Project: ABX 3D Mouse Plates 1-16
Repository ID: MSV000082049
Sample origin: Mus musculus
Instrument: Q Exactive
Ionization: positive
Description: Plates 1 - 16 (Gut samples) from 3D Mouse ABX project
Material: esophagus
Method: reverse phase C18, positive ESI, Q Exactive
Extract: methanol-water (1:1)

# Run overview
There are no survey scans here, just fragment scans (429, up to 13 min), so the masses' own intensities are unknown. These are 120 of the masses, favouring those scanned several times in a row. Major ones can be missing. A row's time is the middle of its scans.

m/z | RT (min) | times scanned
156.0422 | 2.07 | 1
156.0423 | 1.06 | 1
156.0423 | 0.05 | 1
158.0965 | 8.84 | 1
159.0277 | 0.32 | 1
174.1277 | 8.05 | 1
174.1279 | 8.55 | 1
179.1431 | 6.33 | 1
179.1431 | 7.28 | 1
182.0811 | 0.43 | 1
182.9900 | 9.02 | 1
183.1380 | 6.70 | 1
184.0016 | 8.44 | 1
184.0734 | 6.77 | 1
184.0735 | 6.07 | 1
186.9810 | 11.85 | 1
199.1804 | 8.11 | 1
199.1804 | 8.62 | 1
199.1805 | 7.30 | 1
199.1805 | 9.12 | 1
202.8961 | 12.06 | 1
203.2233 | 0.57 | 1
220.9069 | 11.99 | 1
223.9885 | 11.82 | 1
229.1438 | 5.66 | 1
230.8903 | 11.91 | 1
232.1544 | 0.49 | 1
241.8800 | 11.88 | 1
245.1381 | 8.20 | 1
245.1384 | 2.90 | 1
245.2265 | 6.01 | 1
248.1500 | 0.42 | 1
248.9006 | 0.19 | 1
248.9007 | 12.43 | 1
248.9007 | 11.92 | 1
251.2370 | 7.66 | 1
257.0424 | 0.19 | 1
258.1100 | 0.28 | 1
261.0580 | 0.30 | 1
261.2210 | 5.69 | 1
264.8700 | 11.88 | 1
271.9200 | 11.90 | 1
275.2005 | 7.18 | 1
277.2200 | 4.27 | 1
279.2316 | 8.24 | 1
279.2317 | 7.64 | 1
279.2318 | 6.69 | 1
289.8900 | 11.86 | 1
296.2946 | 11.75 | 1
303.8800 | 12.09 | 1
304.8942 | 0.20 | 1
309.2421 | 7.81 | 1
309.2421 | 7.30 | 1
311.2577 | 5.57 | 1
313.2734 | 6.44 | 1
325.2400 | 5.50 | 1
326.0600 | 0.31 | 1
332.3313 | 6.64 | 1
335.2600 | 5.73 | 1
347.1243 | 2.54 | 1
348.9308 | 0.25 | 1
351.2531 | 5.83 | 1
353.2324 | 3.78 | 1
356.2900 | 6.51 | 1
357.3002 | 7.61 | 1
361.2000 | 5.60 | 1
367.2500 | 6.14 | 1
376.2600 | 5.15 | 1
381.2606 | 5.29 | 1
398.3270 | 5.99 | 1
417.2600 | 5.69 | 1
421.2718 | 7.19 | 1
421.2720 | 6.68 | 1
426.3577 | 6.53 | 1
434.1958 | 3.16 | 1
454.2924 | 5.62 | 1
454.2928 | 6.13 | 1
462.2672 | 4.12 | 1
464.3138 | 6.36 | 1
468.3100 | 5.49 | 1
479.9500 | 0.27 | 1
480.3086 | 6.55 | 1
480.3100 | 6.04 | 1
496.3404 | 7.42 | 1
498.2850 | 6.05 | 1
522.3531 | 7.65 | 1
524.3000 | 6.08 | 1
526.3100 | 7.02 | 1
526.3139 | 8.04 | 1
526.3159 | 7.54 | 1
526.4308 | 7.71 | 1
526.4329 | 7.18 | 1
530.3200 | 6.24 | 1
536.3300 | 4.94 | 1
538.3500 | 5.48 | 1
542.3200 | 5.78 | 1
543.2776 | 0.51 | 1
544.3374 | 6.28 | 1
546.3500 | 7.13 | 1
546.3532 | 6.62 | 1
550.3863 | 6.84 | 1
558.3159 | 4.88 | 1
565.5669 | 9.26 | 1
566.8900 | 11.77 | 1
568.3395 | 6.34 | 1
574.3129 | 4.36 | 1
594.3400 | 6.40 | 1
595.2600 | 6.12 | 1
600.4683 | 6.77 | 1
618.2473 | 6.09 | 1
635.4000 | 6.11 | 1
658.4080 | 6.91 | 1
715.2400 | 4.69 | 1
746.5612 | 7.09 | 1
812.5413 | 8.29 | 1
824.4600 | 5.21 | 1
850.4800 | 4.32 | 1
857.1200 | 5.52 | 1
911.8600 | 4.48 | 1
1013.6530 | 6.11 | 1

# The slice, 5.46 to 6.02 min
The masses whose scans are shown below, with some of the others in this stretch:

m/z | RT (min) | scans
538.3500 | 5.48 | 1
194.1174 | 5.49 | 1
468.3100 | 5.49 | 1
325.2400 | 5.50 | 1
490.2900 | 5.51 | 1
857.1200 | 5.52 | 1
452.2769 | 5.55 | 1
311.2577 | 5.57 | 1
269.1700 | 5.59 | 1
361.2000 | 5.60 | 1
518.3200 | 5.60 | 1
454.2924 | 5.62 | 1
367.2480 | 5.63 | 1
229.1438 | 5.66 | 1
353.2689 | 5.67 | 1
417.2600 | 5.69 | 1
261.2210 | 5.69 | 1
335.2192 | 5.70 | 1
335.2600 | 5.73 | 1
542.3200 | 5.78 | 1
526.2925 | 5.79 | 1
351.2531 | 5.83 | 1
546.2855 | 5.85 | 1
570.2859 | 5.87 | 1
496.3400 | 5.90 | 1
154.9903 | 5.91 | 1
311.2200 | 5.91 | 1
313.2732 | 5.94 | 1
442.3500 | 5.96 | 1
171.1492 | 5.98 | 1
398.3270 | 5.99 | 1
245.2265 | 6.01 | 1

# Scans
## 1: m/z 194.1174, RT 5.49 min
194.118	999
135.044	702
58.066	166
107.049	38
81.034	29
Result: [M]+ of C11H16NO2; best candidate, uncertain: (4-carboxyphenyl)methyl-trimethylazanium, C[N+](C)(C)Cc1ccc(C(=O)O)cc1.
Fragment ions: 58.066 = C3H8N+ loss of C8H8O2; 81.034 = C5H5O+ loss of C6H11NO; 107.049 = C7H7O+ loss of C4H9NO; 135.044 = C8H7O2+ loss of C3H9N; 194.118 = C11H16NO2+ precursor
Chance of each structure for C11H16NO2 [M]+: (4-carboxyphenyl)methyl-trimethylazanium, C[N+](C)(C)Cc1ccc(C(=O)O)cc1 (57%); (3-carboxyphenyl)methyl-trimethylazanium, C[N+](C)(C)Cc1cccc(C(=O)O)c1 (6%); other (37%)

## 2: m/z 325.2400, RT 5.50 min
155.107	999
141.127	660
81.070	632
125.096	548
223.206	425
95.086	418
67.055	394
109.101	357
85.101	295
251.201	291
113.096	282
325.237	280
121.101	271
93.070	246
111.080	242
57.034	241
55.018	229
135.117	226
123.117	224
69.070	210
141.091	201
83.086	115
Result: Tentative composition C19H33O4+.
Fragment ions: 55.018 = C3H3O+; 57.034 = C3H5O+; 67.055 = C5H7+; 69.070 = C5H9+; 81.070 = C6H9+; 83.086 = C6H11+; 85.101 = C6H13+; 93.070 = C7H9+; 95.086 = C7H11+; 109.101 = C8H13+; 111.080 = C7H11O+; 113.096 = C7H13O+; 121.101 = C9H13+; 123.117 = C9H15+; 125.096 = C8H13O+; 135.117 = C10H15+ loss of C9H18O4; 141.091 = C8H13O2+ loss of C11H20O2; 141.127 = C9H17O+ loss of C10H16O3; 155.107 = C9H15O2+ loss of C10H18O2; 223.206 = C15H27O+ loss of C4H6O3; 251.201 = C16H27O2+ loss of C3H6O2; 325.237 = C19H33O4+ precursor

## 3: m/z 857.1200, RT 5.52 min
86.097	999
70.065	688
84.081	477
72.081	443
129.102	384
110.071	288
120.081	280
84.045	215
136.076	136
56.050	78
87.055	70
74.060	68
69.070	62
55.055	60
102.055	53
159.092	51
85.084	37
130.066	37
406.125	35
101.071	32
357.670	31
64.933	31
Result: Low-mass fragments fit 159.092 C10H11N2+, 129.102 C6H13N2O+, 120.081 C8H10N+, 110.071 C5H8N3+, 102.055 C4H8NO2+, 87.055 C3H7N2O+, 86.097 C5H12N+, 84.081 C5H10N+, 84.045 C4H6NO+, 74.060 C3H8NO+, 72.081 C4H10N+, 70.065 C4H8N+, 69.070 C5H9+, 56.050 C3H6N+, 55.055 C4H7+. Formula: undetermined. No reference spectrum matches.

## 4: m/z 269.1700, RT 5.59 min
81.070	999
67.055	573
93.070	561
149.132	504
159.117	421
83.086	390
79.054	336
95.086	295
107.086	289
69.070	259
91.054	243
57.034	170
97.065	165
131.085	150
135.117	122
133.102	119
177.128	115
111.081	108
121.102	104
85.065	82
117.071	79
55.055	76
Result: Low-mass fragments fit 149.132 C11H17+, 135.117 C10H15+, 133.102 C10H13+, 121.102 C9H13+, 111.081 C7H11O+, 107.086 C8H11+, 97.065 C6H9O+, 95.086 C7H11+, 93.070 C7H9+, 91.054 C7H7+, 85.065 C5H9O+, 83.086 C6H11+, 81.070 C6H9+, 79.054 C6H7+, 69.070 C5H9+, 67.055 C5H7+, 57.034 C3H5O+, 55.055 C4H7+. Formula: undetermined. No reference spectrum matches.

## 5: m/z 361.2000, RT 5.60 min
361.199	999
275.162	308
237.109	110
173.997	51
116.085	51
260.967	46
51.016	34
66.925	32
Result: Tentative composition C19H30NaO5+. This scan alone may not settle the call.
Fragment ions: 237.109 = C11H18NaO4+ loss of C8H12O; 275.162 = C15H24NaO3+ loss of C4H6O2; 361.199 = C19H30NaO5+ precursor

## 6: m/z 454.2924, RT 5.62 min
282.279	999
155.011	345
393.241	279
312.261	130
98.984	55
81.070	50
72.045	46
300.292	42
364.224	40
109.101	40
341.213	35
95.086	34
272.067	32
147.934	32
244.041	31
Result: Probably LPE 16:0, C21H44NO7P, as [M+H]+.
Fragment ions: 72.045 = C3H6NO+; 81.070 = C6H9+; 98.984 = H4O4P+; 109.101 = C8H13+; 155.011 = C3H8O5P+; 282.279 = C18H36NO+ loss of C3H9O6P; 364.224 = C17H35NO5P+ loss of C4H10O2; 393.241 = C19H38O6P+ loss of C2H7NO

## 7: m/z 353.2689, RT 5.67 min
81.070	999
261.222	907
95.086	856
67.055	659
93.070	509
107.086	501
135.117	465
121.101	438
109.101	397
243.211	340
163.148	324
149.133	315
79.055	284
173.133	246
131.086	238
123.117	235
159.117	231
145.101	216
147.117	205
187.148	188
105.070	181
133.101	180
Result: Tentatively the lipid MG 18:3 (C21H36O4, [M+H]+).
Fragment ions: 67.055 = C5H7+; 79.055 = C6H7+; 81.070 = C6H9+; 93.070 = C7H9+; 95.086 = C7H11+; 105.070 = C8H9+; 107.086 = C8H11+; 109.101 = C8H13+; 121.101 = C9H13+; 123.117 = C9H15+; 131.086 = C10H11+; 133.101 = C10H13+; 135.117 = C10H15+; 145.101 = C11H13+; 147.117 = C11H15+; 149.133 = C11H17+; 159.117 = C12H15+; 163.148 = C12H19+ loss of C9H18O4; 173.133 = C13H17+; 187.148 = C14H19+; 243.211 = C18H27+; 261.222 = C18H29O+ loss of C3H8O3

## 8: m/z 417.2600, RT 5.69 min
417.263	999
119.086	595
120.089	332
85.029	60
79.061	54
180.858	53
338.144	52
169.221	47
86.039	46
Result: Tentative composition C23H38NaO5+. This scan alone may not settle the call.
Fragment ions: 85.029 = C4H5O2+; 119.086 = C9H11+; 417.263 = C23H38NaO5+ precursor
Chance of each structure for C23H38O5 [M+Na]+: Gemeprost, CCCCC(C)(C)C(O)C=CC1C(O)CC(=O)C1CCCCC=CC(=O)OC (15%); other (85%)

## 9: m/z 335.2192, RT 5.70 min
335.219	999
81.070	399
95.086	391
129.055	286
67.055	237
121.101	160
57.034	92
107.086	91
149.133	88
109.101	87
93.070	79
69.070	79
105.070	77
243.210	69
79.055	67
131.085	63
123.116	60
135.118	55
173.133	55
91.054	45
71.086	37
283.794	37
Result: Likely formula C18H32O4 ([M+Na]+, ion C18H32NaO4+).
Fragment ions: 57.034 = C3H5O+; 67.055 = C5H7+; 69.070 = C5H9+; 71.086 = C5H11+; 79.055 = C6H7+; 81.070 = C6H9+; 91.054 = C7H7+; 93.070 = C7H9+; 95.086 = C7H11+; 105.070 = C8H9+; 107.086 = C8H11+; 109.101 = C8H13+; 121.101 = C9H13+; 123.116 = C9H15+; 129.055 = C6H9O3+; 131.085 = C10H11+; 135.118 = C10H15+; 149.133 = C11H17+ loss of C7H15NaO4; 173.133 = C13H17+; 243.210 = C18H27+; 335.219 = C18H32NaO4+ precursor

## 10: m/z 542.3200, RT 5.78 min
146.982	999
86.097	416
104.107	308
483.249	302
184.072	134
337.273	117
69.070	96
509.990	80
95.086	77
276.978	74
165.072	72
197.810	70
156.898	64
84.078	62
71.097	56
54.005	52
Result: Likely formula C26H50NO7P ([M+Na]+, ion C26H50NNaO7P+). Likely class: Glycerophospholipids.
Fragment ions: 69.070 = C5H9+; 86.097 = C5H12N+; 95.086 = C7H11+; 104.107 = C5H14NO+; 146.982 = C2H5NaO4P+; 483.249 = C23H41NaO7P+ loss of C3H9N

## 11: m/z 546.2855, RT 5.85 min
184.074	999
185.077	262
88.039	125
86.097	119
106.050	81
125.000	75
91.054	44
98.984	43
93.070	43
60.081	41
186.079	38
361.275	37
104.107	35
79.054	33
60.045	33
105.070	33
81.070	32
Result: Tentatively the lipid LPS 20:4 (C26H44NO9P, [M+H]+).
Fragment ions: 60.081 = C3H10N+; 86.097 = C5H12N+; 88.039 = C3H6NO2+; 91.054 = C7H7+; 93.070 = C7H9+; 98.984 = H4O4P+; 106.050 = C3H8NO3+; 125.000 = C2H6O4P+; 184.074 = C5H15NO4P+

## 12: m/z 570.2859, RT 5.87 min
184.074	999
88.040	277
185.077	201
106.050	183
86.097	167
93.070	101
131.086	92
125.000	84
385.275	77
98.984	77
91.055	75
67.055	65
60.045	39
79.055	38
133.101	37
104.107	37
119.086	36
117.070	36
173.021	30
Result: Tentatively the lipid LPS 22:6 (C28H44NO9P, [M+H]+).
Fragment ions: 67.055 = C5H7+; 86.097 = C5H12N+; 88.040 = C3H6NO2+; 91.055 = C7H7+; 93.070 = C7H9+; 98.984 = H4O4P+; 106.050 = C3H8NO3+; 125.000 = C2H6O4P+; 131.086 = C10H11+; 184.074 = C5H15NO4P+; 385.275 = C25H37O3+ loss of C3H8NO6P

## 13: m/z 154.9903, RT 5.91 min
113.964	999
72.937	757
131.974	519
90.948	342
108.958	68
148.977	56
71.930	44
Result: Reads as inorganic or metal-containing ion.

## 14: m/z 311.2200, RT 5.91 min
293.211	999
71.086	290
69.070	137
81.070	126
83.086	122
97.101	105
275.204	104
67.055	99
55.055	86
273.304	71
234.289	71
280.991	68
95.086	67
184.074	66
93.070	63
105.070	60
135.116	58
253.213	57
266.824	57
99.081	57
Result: Tentative composition C18H31O4+. Another ion of the same compound would help confirm this.
Fragment ions: 55.055 = C4H7+; 67.055 = C5H7+; 69.070 = C5H9+; 71.086 = C5H11+; 81.070 = C6H9+; 83.086 = C6H11+; 93.070 = C7H9+; 95.086 = C7H11+; 97.101 = C7H13+; 99.081 = C6H11O+; 105.070 = C8H9+; 135.116 = C10H15+ loss of C8H16O4; 293.211 = C18H29O3+ loss of H2O

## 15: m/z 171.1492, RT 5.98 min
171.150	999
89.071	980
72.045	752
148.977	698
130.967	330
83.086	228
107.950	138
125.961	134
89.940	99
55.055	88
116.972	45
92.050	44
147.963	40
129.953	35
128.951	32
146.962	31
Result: Tentatively 3-Cyclohexyl-1,1-dimethylurea, CN(C)C(=O)NC1CCCCC1 or a related isomer (C9H18N2O, [M+H]+).
Fragment ions: 55.055 = C4H7+ loss of C5H12N2O; 72.045 = C3H6NO+ loss of C6H13N; 83.086 = C6H11+ loss of C3H8N2O; 89.071 = C3H9N2O+ loss of C6H10; 92.050 = C6H6N+; 171.150 = C9H19N2O+ precursor
Chance of each structure for C9H18N2O [M+H]+: 3-Cyclohexyl-1,1-dimethylurea, CN(C)C(=O)NC1CCCCC1 (35%); other (65%)

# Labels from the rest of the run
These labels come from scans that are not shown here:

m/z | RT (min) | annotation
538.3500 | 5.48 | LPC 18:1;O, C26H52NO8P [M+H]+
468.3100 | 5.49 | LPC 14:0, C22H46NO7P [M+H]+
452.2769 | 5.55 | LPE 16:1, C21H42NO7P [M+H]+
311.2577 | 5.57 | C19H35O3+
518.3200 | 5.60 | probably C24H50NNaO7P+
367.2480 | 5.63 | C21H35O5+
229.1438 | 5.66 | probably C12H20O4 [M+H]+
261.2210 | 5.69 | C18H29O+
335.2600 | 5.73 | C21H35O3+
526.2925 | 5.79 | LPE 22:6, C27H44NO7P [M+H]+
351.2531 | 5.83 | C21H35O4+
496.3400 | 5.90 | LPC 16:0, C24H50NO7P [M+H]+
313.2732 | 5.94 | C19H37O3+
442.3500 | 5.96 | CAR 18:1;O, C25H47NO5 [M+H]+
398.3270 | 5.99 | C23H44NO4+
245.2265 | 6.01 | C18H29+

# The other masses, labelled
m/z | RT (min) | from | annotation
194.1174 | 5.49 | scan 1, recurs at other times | tentatively (4-carboxyphenyl)methyl-trimethylazanium, C11H16NO2 [M]+, usually a lab contaminant (perhaps background, or a peak's tail)
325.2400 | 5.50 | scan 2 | tentatively C19H33O4+
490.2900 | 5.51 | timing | probably [M+Na]+ of the molecule that gives 468.3100 (LPC 14:0)
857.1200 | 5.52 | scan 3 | not assigned
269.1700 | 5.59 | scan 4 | not assigned
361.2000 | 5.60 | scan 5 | tentatively C19H30NaO5+
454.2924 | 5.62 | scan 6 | likely LPE 16:0, C21H44NO7P [M+H]+
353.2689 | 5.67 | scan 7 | tentatively MG 18:3, C21H36O4 [M+H]+
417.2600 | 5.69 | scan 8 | tentatively C23H38NaO5+
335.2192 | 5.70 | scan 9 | probably C18H32O4 [M+Na]+
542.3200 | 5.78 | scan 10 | probably C26H50NO7P [M+Na]+
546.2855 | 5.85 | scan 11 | tentatively LPS 20:4, C26H44NO9P [M+H]+
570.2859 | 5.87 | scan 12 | tentatively LPS 22:6, C28H44NO9P [M+H]+
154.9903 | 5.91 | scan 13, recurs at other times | probably an inorganic or metal-containing ion (perhaps background, or a peak's tail)
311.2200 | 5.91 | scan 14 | tentatively C18H31O4+
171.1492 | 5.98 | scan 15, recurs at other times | tentatively 3-Cyclohexyl-1,1-dimethylurea or an isomer, C9H18N2O [M+H]+ (perhaps background, or a peak's tail)

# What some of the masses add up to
- At 5.49 min, 2 masses probably come from one molecule, LPC 14:0 (C22H46NO7P): 468.3100 [M+H]+ and 490.2900 [M+Na]+.